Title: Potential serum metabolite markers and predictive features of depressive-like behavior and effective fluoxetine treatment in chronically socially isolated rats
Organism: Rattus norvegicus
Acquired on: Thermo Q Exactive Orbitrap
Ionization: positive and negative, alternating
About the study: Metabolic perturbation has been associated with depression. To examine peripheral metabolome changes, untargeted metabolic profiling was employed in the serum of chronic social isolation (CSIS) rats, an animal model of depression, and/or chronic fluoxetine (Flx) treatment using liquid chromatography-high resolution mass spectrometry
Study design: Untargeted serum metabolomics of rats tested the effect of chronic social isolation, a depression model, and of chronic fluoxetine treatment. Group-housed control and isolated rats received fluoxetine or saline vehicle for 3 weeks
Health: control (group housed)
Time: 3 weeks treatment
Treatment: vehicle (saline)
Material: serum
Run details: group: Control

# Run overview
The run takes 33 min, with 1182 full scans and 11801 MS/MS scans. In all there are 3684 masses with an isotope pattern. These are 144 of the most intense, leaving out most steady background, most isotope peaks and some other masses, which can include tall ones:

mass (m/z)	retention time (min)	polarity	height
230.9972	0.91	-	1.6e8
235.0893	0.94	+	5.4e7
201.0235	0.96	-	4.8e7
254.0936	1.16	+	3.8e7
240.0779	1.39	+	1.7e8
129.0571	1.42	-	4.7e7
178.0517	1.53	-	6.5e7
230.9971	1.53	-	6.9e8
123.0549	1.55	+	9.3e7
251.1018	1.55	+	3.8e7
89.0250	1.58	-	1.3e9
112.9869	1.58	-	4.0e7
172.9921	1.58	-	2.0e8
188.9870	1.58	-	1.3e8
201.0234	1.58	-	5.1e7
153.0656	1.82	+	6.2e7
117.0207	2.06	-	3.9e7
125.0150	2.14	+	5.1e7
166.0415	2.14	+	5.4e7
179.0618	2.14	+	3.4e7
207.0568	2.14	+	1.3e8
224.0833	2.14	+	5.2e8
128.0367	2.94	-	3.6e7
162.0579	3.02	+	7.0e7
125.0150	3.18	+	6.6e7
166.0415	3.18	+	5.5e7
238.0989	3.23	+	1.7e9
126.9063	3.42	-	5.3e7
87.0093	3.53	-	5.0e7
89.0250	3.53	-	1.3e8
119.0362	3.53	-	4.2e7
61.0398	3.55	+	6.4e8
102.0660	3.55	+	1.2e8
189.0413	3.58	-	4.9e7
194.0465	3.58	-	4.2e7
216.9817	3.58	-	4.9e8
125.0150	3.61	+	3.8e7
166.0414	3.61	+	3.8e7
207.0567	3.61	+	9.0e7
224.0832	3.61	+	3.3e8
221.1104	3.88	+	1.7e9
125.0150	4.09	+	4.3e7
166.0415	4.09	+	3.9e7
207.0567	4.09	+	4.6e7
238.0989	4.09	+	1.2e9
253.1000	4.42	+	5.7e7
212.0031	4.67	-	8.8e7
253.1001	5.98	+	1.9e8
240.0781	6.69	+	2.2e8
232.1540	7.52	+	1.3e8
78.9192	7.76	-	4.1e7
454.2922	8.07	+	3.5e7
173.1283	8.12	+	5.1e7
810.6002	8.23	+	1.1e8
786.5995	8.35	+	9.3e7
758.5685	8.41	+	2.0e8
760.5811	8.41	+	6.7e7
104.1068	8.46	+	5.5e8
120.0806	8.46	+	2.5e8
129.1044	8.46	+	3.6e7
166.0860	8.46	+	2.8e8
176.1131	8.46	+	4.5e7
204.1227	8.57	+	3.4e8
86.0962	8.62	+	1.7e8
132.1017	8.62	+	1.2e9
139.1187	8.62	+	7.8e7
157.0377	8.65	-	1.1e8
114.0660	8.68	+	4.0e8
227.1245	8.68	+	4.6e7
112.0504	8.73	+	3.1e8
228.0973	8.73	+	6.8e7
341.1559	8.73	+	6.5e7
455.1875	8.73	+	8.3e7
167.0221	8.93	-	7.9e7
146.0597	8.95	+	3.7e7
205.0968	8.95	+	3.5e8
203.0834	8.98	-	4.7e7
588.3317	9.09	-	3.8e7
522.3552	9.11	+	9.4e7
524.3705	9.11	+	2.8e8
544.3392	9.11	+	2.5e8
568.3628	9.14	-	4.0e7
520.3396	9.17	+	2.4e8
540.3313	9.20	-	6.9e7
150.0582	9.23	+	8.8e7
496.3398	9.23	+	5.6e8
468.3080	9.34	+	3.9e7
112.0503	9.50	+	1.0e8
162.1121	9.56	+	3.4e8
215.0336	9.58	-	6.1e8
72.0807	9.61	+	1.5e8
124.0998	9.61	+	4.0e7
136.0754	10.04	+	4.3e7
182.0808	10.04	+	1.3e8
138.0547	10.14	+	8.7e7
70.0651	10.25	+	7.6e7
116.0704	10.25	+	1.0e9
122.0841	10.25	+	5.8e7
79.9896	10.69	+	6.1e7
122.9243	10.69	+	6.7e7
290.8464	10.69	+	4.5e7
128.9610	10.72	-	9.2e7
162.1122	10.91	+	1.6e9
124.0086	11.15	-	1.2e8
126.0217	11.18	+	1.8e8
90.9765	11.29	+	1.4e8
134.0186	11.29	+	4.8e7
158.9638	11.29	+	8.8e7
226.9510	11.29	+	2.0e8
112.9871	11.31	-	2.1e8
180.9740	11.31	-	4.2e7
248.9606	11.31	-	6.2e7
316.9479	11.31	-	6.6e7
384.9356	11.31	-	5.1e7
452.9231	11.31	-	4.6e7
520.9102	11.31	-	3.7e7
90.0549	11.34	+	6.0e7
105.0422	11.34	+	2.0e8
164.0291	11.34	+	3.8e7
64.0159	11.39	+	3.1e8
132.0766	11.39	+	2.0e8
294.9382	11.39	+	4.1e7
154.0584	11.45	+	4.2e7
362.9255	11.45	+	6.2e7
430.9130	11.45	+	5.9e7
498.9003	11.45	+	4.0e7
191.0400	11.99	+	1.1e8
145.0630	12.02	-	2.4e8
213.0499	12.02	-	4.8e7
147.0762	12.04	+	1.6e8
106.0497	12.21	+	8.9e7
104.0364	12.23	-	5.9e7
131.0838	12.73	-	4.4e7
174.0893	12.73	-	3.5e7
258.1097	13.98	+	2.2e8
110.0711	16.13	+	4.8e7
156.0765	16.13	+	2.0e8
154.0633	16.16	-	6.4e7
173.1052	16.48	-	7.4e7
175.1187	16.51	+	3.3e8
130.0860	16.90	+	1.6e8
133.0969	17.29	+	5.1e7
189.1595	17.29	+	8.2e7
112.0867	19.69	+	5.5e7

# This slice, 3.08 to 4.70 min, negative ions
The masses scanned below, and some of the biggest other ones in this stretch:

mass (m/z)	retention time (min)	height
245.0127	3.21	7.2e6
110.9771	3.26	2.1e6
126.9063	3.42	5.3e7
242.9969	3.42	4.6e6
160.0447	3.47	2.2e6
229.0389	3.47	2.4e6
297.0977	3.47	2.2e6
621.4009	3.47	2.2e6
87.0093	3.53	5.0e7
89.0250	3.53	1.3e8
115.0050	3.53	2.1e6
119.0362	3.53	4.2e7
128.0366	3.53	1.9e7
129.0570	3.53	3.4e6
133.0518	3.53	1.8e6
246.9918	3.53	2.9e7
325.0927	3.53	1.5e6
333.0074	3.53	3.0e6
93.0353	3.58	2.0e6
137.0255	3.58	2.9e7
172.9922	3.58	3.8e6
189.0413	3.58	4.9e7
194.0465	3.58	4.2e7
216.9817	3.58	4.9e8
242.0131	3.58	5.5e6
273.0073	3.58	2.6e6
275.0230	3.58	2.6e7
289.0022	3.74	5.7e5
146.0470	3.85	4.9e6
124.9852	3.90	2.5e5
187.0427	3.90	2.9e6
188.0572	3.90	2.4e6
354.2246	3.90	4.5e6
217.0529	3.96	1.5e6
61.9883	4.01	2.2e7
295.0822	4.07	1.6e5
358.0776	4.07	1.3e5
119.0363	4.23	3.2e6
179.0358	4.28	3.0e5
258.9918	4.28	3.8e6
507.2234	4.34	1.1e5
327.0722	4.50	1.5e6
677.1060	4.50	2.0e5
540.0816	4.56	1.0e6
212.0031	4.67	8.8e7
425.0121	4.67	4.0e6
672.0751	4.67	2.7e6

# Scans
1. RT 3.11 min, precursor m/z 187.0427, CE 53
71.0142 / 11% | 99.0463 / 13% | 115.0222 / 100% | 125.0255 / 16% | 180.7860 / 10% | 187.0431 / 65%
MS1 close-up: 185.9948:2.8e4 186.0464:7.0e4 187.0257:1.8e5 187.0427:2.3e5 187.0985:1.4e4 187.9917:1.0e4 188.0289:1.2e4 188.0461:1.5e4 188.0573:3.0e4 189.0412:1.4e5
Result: Best ion formula, uncertain: C8H11O3S-. This scan alone may not settle the call.
Annotated peaks:
- m/z 187.0431 C8H11O3S- precursor
- m/z 125.0255 C6H5O3- (loss of C2H6S)
- m/z 115.0222 C5H7OS- (loss of C3H4O2)
- m/z 99.0463 C5H7O2- (loss of C3H4OS)
- m/z 71.0142 C3H3O2- (loss of C5H8OS)

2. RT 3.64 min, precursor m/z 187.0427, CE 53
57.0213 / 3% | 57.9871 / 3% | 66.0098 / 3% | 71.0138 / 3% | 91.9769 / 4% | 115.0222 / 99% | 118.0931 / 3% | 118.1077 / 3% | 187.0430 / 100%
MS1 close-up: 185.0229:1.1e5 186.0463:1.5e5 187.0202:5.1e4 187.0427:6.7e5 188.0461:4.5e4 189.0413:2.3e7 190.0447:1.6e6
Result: Tentative formulas, best first: C8H11O3S-, score 0.58. If right, neutral C8H12O3S, [M-H]-.

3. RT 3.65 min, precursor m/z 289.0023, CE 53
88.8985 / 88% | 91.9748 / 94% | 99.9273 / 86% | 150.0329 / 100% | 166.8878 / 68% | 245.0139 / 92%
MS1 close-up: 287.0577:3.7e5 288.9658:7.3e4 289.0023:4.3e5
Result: Likely inorganic or metal-containing ion.

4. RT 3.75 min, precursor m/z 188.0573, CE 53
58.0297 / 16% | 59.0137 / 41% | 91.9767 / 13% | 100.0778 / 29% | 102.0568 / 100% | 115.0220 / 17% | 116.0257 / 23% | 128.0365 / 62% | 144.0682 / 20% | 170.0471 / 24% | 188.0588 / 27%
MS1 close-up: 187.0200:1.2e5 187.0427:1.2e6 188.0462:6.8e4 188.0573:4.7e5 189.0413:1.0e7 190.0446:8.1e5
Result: Composition C7H10NO5-; not identified further. Likely class: Carboxylic acids and derivatives.
Annotated peaks:
- m/z 188.0588 C7H10NO5- precursor
- m/z 170.0471 C7H8NO4- (loss of H2O)
- m/z 128.0365 C5H6NO3- (loss of C2H4O2)
- m/z 102.0568 C4H8NO2- (loss of C3H2O3)
- m/z 100.0778 C5H10NO- (loss of C2O4)
- m/z 59.0137 C2H3O2- (loss of C5H7NO3)
- m/z 58.0297 C2H4NO- (loss of C5H6O4)

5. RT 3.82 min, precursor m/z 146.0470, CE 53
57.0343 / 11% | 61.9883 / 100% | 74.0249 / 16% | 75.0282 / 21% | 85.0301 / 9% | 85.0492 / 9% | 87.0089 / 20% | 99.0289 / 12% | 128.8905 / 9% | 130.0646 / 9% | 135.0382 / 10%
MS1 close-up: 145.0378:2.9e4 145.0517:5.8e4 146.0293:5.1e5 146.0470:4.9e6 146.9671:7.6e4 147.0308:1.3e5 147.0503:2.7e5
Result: Best ion formula, uncertain: C5H8NO4-.
Annotated peaks:
- m/z 87.0089 C3H3O3- (loss of C2H5NO)
- m/z 85.0301 C4H5O2- (loss of CH3NO2)
- m/z 74.0249 C2H4NO2- (loss of C3H4O2)
- m/z 57.0343 C3H5O- (loss of C2H3NO3)

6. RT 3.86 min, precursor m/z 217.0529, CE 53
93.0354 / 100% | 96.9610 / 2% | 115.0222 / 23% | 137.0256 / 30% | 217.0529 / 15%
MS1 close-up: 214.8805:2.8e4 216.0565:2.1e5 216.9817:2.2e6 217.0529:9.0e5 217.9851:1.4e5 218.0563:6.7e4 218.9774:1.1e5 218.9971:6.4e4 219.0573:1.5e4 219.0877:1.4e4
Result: Tentative formulas, best first: C9H13O4S-, score 0.27. The spectrum may be mixed.

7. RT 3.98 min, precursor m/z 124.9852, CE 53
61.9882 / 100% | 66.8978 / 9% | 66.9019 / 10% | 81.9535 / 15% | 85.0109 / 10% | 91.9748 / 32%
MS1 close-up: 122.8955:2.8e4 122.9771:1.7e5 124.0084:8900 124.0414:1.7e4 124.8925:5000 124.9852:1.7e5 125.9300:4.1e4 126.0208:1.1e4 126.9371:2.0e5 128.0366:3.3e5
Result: Likely inorganic or metal-containing ion.

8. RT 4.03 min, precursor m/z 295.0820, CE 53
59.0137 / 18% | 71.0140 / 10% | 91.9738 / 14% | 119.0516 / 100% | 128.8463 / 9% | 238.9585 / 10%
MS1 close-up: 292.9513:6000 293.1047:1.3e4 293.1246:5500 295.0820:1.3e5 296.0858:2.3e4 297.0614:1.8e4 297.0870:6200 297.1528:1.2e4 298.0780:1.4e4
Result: Likely formula C14H16O7 ([M-H]-, ion C14H15O7-).
Annotated peaks:
- m/z 119.0516 C8H7O- (loss of C6H8O6)
- m/z 71.0140 C3H3O2-
- m/z 59.0137 C2H3O2-
Chance of each structure for C14H16O7 [M-H]-:
- dehypoxanthine futalosine, O=C(O)c1cccc(C(=O)CCC2OC(O)C(O)C2O)c1: 26%
- other: 74%

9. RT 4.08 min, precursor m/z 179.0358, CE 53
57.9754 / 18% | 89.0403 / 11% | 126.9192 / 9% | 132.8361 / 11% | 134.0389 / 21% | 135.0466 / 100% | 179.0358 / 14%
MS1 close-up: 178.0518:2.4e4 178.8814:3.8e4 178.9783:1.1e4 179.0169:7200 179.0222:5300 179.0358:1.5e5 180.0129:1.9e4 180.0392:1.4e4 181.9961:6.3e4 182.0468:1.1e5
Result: Losses from the precursor: CO2 to 135.0466.

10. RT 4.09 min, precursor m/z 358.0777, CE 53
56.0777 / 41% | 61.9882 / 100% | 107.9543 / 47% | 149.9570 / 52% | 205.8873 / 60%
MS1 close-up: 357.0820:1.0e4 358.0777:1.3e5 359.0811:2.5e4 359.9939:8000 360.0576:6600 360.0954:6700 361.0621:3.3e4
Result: Comes out with scan 8, and the two masses fit one molecule, C14H16O7, as [M-H]- there and [M+NO3]- here. Without that clue: Likely inorganic or metal-containing ion.

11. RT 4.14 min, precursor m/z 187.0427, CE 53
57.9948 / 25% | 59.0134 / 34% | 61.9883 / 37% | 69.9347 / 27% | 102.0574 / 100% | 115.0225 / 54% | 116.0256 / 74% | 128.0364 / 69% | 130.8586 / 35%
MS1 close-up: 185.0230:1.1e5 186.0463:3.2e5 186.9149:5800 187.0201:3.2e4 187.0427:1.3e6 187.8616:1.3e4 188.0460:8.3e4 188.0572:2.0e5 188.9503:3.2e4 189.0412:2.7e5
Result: Best ion formula, uncertain: C8H11O3S-. This scan alone may not settle the call. Much of the strong signal is not assigned to this ion.

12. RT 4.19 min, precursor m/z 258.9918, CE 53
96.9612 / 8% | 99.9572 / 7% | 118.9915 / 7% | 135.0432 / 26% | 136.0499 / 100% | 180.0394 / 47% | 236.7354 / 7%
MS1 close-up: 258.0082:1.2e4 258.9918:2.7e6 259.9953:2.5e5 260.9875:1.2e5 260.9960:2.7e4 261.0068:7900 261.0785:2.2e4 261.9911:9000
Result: Composition C9H7O7S-; not identified further. This scan alone may not settle the call. Much of the strong signal is not assigned to this ion.

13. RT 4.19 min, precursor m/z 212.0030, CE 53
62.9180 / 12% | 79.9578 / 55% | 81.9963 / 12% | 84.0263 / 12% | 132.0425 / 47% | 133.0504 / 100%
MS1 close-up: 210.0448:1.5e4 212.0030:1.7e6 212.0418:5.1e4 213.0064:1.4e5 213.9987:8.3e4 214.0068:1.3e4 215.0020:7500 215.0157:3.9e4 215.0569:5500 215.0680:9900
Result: Best ion formula, uncertain: C8H6NO4S-. Much of the strong signal is not assigned to this ion.

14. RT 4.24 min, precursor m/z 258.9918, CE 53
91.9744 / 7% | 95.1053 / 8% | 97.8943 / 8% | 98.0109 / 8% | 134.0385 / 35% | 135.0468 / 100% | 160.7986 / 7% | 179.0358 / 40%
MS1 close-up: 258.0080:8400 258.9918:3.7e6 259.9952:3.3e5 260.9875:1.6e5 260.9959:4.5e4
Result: Best ion formula, uncertain: C9H7O7S-. This spectrum alone may not be enough to confirm it. Much of the strong signal is not assigned to this ion.

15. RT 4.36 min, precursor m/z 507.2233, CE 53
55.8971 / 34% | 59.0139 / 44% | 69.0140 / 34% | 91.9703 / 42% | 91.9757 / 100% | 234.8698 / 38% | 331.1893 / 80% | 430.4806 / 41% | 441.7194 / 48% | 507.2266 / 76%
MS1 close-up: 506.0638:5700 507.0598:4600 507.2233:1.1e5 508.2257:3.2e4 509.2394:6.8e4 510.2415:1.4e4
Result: Best ion formula, uncertain: C26H35O10-.

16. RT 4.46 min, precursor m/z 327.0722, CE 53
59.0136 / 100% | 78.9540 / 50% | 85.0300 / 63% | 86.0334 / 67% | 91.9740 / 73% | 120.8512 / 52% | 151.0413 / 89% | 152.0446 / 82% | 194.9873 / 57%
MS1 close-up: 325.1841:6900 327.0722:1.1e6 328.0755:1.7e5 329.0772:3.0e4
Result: Best ion formula, uncertain: C14H15O9-. This scan alone may not settle the call.

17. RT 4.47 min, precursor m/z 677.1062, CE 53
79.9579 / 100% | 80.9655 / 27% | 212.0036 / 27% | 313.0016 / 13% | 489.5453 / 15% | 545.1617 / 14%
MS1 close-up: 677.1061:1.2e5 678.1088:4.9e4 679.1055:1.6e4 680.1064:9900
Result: Likely inorganic or metal-containing ion.

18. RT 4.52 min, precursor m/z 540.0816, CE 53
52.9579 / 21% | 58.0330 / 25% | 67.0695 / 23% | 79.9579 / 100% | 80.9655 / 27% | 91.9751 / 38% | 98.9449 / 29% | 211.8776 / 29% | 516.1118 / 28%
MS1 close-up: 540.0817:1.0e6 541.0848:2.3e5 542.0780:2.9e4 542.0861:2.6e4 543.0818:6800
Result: Likely inorganic or metal-containing ion.

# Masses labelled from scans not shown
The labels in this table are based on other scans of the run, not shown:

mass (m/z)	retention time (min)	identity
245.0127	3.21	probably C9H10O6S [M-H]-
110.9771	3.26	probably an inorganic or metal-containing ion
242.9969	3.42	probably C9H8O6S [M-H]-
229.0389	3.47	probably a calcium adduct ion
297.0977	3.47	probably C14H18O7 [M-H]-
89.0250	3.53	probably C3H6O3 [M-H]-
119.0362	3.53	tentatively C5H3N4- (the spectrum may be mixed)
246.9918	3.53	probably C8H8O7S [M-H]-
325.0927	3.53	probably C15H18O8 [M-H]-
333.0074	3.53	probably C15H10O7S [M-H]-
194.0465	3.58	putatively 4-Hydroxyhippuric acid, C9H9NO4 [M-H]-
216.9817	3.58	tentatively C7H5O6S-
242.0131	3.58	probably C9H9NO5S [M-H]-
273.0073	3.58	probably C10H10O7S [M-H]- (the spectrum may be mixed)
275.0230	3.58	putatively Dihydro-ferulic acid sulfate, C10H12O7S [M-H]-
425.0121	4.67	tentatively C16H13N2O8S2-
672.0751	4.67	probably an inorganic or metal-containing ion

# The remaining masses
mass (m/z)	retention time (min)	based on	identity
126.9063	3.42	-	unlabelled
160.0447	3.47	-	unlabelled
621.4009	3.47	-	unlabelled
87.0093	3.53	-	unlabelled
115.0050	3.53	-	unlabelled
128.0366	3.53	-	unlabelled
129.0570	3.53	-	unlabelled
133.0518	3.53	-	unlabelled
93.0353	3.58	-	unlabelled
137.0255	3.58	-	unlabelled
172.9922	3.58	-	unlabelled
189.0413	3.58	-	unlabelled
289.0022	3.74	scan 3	probably an inorganic or metal-containing ion
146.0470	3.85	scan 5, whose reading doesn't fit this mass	unlabelled
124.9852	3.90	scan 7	probably an inorganic or metal-containing ion
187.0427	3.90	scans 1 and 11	tentatively C8H11O3S-
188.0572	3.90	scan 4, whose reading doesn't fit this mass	unlabelled
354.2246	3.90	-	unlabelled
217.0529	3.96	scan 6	unlabelled
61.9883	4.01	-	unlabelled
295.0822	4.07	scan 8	probably C14H16O7 [M-H]-
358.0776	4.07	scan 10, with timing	probably [M+NO3]- of the molecule that gives 295.0822 (C14H16O7)
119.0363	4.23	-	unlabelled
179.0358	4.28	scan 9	unlabelled
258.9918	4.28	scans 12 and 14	probably C9H7O7S- (the spectrum may be mixed)
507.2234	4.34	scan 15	tentatively C26H35O10-
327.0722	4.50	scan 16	tentatively C14H15O9-
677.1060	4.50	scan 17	probably an inorganic or metal-containing ion
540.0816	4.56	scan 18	probably an inorganic or metal-containing ion
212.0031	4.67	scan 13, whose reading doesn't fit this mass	unlabelled

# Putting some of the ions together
- At 4.07 min, 2 masses probably come from one molecule, C14H16O7: 295.0822 [M-H]- and 358.0776 [M+NO3]-.